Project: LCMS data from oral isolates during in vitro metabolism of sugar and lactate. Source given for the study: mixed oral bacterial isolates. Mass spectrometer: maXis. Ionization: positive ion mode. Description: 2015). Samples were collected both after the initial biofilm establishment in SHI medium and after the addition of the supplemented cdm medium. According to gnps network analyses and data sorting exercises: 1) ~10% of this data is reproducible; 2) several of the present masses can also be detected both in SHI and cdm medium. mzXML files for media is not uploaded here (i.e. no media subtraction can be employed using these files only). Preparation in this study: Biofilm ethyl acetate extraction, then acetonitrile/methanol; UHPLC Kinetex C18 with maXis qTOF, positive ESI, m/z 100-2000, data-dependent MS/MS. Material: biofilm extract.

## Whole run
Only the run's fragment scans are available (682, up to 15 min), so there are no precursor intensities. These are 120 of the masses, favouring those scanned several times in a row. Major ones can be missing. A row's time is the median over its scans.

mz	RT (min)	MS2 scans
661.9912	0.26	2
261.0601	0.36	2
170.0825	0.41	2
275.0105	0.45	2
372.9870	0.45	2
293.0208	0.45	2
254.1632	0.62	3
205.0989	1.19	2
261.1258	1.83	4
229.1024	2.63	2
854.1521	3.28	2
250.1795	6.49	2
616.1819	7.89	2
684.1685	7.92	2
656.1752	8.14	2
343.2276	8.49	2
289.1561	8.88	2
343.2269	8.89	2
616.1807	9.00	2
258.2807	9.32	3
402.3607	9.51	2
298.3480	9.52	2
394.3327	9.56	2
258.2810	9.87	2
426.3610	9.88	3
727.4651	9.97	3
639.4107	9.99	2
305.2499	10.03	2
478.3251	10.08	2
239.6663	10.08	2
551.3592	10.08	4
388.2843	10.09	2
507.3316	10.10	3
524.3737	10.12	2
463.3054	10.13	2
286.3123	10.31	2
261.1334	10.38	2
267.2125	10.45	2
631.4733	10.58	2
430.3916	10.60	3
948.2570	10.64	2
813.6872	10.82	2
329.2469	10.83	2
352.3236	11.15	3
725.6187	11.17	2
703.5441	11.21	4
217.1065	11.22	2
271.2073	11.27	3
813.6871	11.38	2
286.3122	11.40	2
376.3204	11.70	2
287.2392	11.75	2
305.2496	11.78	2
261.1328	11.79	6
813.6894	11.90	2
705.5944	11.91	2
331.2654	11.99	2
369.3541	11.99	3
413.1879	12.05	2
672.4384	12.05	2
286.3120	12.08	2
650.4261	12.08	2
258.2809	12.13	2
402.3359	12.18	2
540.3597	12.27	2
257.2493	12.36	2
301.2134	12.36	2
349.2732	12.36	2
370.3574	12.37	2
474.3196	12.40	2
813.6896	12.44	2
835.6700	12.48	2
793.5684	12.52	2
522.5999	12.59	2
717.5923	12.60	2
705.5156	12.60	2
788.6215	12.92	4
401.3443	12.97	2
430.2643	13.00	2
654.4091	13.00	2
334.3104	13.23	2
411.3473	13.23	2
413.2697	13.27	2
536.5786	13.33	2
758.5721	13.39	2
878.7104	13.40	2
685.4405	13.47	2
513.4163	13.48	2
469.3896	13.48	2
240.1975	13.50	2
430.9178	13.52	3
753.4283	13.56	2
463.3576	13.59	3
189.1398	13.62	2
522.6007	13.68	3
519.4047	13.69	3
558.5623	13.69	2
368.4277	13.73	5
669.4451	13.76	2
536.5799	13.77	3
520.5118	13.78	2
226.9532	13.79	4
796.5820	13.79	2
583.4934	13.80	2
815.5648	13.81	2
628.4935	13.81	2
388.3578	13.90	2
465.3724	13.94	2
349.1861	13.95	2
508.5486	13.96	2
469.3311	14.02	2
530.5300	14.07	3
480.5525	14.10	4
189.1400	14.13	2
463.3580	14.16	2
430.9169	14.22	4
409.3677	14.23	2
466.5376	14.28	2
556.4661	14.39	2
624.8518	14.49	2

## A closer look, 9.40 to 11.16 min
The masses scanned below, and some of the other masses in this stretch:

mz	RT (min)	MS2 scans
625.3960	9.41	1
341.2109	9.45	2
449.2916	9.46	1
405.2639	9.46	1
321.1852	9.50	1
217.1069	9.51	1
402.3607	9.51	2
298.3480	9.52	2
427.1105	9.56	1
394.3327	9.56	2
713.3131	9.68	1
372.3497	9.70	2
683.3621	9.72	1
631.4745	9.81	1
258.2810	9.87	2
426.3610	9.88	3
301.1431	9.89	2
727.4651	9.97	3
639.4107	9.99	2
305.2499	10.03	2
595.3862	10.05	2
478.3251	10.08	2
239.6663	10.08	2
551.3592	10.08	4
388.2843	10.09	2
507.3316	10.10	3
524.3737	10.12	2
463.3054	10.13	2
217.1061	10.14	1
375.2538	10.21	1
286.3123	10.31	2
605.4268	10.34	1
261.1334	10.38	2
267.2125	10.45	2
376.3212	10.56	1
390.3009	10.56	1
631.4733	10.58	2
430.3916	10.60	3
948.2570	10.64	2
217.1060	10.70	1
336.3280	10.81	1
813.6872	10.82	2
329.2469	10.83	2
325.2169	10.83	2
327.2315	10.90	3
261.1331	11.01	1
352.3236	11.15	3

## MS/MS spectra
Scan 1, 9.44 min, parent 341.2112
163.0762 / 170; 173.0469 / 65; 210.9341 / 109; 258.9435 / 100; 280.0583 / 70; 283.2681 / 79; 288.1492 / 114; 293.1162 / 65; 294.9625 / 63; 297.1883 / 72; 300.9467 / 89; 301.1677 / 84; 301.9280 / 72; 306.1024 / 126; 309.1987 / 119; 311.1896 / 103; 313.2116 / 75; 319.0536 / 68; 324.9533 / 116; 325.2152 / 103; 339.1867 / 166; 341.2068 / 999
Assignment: Best ion formula, uncertain: C22H29O3+. This scan alone may not settle the call.

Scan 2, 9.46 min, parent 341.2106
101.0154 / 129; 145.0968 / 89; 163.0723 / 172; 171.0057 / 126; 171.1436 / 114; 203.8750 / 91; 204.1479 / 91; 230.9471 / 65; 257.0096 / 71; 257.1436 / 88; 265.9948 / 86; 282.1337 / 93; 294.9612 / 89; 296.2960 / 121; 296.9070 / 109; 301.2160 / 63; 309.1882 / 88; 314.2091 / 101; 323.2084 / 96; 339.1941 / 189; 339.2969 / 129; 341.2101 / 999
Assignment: Best ion formula, uncertain: C22H29O3+. This scan alone may not settle the call.

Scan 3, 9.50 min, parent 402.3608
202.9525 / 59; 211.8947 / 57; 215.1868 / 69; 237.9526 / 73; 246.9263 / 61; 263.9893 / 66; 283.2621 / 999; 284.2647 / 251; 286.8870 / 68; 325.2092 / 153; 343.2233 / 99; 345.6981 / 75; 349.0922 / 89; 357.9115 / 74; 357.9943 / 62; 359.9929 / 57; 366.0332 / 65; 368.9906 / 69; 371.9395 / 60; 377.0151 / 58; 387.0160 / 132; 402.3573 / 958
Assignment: [M]+ of C23H48NO4; a weak lead is 2-hexadecanoyloxyethyl-bis(2-hydroxyethyl)-methylazanium, CCCCCCCCCCCCCCCC(=O)OCC[N+](C)(CCO)CCO or something close to it. This scan alone may not settle the call. Estimated probability 0.64.
Annotated peaks: m/z 283.2621 C18H35O2+ (C5H13NO2 lost); m/z 402.3573 precursor

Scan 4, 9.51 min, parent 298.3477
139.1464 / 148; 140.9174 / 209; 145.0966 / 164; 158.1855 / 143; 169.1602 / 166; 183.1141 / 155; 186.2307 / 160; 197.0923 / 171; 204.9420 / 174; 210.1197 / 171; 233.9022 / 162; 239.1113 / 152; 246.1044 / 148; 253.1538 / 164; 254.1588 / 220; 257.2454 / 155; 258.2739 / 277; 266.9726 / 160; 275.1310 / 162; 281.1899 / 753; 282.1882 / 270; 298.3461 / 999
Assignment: Not annotated.

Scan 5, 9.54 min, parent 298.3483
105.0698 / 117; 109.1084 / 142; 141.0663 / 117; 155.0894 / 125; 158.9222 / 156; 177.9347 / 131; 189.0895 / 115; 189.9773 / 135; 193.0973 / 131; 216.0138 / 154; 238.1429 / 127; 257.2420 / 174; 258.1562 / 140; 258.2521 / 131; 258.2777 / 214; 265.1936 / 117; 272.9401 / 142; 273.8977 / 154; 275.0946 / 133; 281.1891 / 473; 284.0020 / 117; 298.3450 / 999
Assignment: Best ion formula, uncertain: C20H44N+. Some main peaks are unassigned, so the spectrum may be mixed.

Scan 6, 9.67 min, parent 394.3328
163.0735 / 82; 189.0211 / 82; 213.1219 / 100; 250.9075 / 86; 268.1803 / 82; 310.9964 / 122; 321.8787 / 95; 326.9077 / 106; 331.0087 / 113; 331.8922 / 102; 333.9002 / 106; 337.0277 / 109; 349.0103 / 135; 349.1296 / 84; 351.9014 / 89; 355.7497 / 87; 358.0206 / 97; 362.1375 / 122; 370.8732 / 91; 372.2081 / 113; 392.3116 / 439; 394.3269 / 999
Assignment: Ion formula C22H45NNaO3+; adduct and structure open. This ion alone may not settle the call.

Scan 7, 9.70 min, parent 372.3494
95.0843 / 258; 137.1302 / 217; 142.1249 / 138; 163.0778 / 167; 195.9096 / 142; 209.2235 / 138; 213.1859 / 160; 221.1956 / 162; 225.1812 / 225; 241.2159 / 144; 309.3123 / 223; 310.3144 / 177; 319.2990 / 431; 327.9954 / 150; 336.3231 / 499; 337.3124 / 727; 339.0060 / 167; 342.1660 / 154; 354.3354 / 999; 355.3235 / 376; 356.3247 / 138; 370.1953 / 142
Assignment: Ion formula C22H46NO3+; adduct and structure open. Estimated probability 0.96.
Annotated peaks: m/z 95.0843 C7H11+; m/z 209.2235 C15H29+ (C7H17NO3 lost); m/z 213.1859 C13H25O2+ (C9H21NO lost); m/z 241.2159 C15H29O2+ (C7H17NO lost); m/z 309.3123 C21H41O+ (CH5NO2 lost); m/z 319.2990 C22H39O+ (2 H2O + NH3 lost); m/z 336.3231 C22H42NO+ (2 H2O lost); m/z 337.3124 C22H41O2+ (H2O + NH3 lost); m/z 354.3354 C22H44NO2+ (H2O lost); m/z 355.3235 C22H43O3+ (NH3 lost)

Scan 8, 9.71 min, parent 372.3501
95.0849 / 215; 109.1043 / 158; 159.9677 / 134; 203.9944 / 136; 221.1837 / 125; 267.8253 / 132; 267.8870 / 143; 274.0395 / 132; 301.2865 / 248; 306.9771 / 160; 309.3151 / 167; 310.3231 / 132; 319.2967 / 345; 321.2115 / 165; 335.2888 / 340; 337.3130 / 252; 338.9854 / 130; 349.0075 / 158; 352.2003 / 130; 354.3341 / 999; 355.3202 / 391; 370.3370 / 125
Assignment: Ion formula C22H46NO3+; adduct and structure open.

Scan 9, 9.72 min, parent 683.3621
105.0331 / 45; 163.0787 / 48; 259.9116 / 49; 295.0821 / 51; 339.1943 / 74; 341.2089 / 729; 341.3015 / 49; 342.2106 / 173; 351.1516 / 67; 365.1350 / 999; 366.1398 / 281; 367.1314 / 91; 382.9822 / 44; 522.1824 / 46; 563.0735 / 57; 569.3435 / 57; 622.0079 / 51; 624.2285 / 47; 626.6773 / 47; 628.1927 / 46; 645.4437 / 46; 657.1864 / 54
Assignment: No confident match or formula.

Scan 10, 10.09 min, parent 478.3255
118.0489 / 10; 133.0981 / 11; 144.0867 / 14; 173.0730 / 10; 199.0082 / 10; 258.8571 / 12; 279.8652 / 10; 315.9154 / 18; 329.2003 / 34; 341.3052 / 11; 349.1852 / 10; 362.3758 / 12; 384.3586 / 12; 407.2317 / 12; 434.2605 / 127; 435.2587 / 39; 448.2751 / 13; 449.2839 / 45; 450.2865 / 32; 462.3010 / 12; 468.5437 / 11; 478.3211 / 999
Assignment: Best ion formula, uncertain: C33H40N3+. Estimated probability 0.64.
Annotated peaks: m/z 329.2003 C23H25N2+ (C10H15N lost); m/z 434.2605 C30H32N3+ (C3H8 lost); m/z 448.2751 C31H34N3+ (C2H6 lost); m/z 450.2865 C31H36N3+ (C2H4 lost); m/z 478.3211 precursor
Candidates, with the chance of each: CCN=C1C=CC(=C(c2ccc(N(CC)CC)cc2)c2ccc(N(CC)CC)cc2)c2ccccc21 as [M+H]+ 0.41; cascade blue, CCNc1cc(C(=C2C=CC(=[N+](CC)CC)C=C2)c2ccc(N(CC)CC)cc2)cc2ccccc12 as [M]+ 0.10; not listed 0.49

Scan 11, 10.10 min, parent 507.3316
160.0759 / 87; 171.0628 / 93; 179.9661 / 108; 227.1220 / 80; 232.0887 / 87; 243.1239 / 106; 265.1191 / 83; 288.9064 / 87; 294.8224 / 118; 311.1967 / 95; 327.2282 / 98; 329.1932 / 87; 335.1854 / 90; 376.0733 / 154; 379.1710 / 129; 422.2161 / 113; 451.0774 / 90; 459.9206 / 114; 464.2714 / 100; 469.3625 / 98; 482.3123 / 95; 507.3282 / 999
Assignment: Best ion formula, uncertain: C29H47O7+. This scan alone may not settle the call.

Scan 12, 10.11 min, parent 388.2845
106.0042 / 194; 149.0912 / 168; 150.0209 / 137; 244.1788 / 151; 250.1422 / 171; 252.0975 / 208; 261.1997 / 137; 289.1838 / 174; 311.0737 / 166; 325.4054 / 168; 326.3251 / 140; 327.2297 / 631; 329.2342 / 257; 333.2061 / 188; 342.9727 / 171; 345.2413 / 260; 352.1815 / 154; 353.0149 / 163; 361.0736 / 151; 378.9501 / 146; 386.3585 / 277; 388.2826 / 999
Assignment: Ion formula C22H39NNaO3+; adduct and structure open. This ion alone may not settle the call. Some main peaks are unassigned, so the spectrum may be mixed.

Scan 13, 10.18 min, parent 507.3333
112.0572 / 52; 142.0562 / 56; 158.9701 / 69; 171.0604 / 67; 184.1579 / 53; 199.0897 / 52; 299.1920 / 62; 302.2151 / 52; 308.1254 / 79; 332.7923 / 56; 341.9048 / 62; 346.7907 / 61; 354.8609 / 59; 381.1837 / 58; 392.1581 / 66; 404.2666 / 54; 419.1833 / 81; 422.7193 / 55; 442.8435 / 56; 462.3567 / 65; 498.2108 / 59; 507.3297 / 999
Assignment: Best ion formula, uncertain: C29H47O7+. This scan alone may not settle the call.

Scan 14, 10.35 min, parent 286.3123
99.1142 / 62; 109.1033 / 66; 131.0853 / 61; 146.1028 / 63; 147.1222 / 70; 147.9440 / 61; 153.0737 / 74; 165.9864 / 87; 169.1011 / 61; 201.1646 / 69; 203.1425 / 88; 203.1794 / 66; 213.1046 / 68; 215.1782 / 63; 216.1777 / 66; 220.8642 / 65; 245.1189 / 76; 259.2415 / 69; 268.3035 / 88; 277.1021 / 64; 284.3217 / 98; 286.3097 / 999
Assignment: Best ion formula, uncertain: C18H40NO+. This scan alone may not settle the call.

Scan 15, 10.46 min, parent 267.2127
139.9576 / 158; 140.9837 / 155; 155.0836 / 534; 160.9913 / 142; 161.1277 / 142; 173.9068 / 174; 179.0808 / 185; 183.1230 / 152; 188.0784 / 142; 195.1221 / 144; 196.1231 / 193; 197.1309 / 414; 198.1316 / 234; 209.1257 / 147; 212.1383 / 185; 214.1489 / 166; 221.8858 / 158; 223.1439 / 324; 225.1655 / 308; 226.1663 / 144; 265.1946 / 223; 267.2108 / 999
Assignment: Best ion formula, uncertain: C20H27+. This scan alone may not settle the call. Some main peaks are unassigned, so the spectrum may be mixed.

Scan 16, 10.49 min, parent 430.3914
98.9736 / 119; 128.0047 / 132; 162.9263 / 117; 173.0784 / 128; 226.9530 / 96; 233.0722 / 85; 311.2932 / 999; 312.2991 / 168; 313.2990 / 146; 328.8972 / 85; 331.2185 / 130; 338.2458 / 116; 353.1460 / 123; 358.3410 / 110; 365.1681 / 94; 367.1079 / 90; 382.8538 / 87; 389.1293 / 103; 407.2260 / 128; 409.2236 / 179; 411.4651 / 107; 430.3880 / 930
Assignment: Best ion formula, uncertain: C25H52NO4+. This scan alone may not settle the call.

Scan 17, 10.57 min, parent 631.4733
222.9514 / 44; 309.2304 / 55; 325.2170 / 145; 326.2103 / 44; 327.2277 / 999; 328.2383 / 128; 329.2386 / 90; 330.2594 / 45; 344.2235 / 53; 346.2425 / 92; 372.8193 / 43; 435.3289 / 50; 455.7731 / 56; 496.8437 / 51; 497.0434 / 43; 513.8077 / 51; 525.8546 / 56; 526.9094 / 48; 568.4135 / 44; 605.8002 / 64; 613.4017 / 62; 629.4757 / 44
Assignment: Best ion formula, uncertain: C40H64NaO4+. This scan alone may not settle the call. Estimated probability 0.69.
Annotated peaks: m/z 435.3289 C30H43O2+ (C10H21NaO2 lost)

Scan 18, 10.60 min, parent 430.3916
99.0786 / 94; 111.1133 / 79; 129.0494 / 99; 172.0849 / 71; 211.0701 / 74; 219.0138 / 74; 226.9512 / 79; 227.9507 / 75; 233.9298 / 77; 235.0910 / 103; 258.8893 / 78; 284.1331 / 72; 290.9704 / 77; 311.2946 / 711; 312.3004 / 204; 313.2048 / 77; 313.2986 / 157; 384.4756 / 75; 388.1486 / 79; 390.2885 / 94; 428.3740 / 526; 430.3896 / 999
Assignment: Best ion formula, uncertain: C25H52NO4+.

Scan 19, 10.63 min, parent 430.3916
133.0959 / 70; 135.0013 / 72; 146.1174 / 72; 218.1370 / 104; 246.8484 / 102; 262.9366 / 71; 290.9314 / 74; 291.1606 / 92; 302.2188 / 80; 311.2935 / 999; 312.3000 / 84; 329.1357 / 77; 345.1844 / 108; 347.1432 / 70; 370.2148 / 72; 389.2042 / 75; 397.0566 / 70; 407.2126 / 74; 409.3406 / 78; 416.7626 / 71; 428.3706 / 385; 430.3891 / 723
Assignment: Best ion formula, uncertain: C25H52NO4+. Estimated probability 0.76.
Annotated peaks: m/z 146.1174 C7H16NO2+; m/z 218.1370 C10H20NO4+; m/z 311.2935 C20H39O2+ (C5H13NO2 lost); m/z 430.3891 precursor

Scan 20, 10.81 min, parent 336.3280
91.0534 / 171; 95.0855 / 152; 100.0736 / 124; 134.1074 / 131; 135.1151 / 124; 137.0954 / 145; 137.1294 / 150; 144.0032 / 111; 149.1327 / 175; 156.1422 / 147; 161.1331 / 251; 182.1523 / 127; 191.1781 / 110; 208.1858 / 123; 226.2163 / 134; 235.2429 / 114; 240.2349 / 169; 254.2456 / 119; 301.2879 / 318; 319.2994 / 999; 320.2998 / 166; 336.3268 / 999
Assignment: Best ion formula, uncertain: C22H42NO+. Estimated probability 0.59.
Annotated peaks: m/z 91.0534 C7H7+; m/z 95.0855 C7H11+; m/z 100.0736 C5H10NO+; m/z 135.1151 C10H15+; m/z 137.0954 C9H13O+ (C13H29N lost); m/z 149.1327 C11H17+ (C11H25NO lost); m/z 161.1331 C12H17+; m/z 182.1523 C11H20NO+ (C11H22 lost); m/z 191.1781 C14H23+ (C8H19NO lost); m/z 226.2163 C14H28NO+ (C8H14 lost); m/z 235.2429 C17H31+ (C5H11NO lost); m/z 254.2456 C16H32NO+ (C6H10 lost); m/z 301.2879 C22H37+ (H2O + NH3 lost); m/z 319.2994 C22H39O+ (NH3 lost); m/z 336.3268 precursor

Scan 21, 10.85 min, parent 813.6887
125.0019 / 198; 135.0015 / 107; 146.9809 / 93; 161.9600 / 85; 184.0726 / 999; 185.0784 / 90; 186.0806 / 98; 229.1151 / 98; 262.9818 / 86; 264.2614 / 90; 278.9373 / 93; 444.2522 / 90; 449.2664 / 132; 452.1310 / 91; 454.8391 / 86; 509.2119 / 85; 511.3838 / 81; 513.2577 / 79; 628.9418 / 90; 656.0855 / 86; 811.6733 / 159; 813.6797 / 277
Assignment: Probably SM 42:2;O2, C47H93N2O6P, as [M+H]+. Estimated probability 0.75.
Annotated peaks: m/z 161.9600 C3HNO5P+; m/z 184.0726 C5H15NO4P+; m/z 511.3838 C25H56N2O6P+

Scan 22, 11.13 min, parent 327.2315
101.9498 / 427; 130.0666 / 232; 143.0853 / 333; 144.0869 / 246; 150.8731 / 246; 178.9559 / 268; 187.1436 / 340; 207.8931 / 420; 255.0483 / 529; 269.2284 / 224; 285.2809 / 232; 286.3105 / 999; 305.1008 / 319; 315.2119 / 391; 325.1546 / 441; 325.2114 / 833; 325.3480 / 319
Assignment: Best ion formula, uncertain: C20H32NaO2+. This ion alone may not settle the call.

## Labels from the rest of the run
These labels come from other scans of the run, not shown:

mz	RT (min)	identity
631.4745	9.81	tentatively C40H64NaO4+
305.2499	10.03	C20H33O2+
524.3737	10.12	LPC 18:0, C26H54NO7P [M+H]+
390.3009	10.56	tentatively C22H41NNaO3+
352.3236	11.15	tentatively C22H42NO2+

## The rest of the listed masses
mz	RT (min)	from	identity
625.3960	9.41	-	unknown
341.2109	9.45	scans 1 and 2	tentatively C22H29O3+
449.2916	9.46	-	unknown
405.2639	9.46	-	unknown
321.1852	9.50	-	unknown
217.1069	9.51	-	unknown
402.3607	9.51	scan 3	tentatively 2-hexadecanoyloxyethyl-bis(2-hydroxyethyl)-methylazanium or an isomer, C23H48NO4 [M]+, usually a lab contaminant
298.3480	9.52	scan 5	tentatively C20H44N+ (the spectrum may be mixed)
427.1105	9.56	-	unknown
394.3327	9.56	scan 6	probably C22H45NNaO3+
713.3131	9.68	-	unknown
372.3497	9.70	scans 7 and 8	C22H46NO3+
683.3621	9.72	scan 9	unknown
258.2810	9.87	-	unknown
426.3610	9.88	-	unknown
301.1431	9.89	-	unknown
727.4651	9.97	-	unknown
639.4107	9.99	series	likely a PEG-type polymer or detergent, in a series with steps of C2H4O
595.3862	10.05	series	likely a PEG-type polymer or detergent, in a series with steps of C2H4O
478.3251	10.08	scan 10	tentatively C33H40N3+
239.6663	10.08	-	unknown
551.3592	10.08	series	likely a PEG-type polymer or detergent, in a series with steps of C2H4O
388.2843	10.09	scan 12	probably C22H39NNaO3+ (the spectrum may be mixed)
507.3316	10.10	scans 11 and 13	tentatively C29H47O7+, in a PEG-type series, so probably a contaminant
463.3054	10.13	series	likely a PEG-type polymer or detergent, in a series with steps of C2H4O
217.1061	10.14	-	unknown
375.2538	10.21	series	likely a PEG-type polymer or detergent, in a series with steps of C2H4O
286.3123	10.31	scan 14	tentatively C18H40NO+
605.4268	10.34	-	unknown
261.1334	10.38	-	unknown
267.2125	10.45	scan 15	tentatively C20H27+ (the spectrum may be mixed)
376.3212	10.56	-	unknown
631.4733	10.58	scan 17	tentatively C40H64NaO4+
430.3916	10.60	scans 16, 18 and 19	tentatively C25H52NO4+
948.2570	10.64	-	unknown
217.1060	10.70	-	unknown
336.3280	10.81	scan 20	tentatively C22H42NO+
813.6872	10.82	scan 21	likely SM 42:2;O2, C47H93N2O6P [M+H]+
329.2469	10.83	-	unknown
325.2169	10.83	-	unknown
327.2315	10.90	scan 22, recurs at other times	tentatively C20H32NaO2+ (perhaps background, or a peak's tail)
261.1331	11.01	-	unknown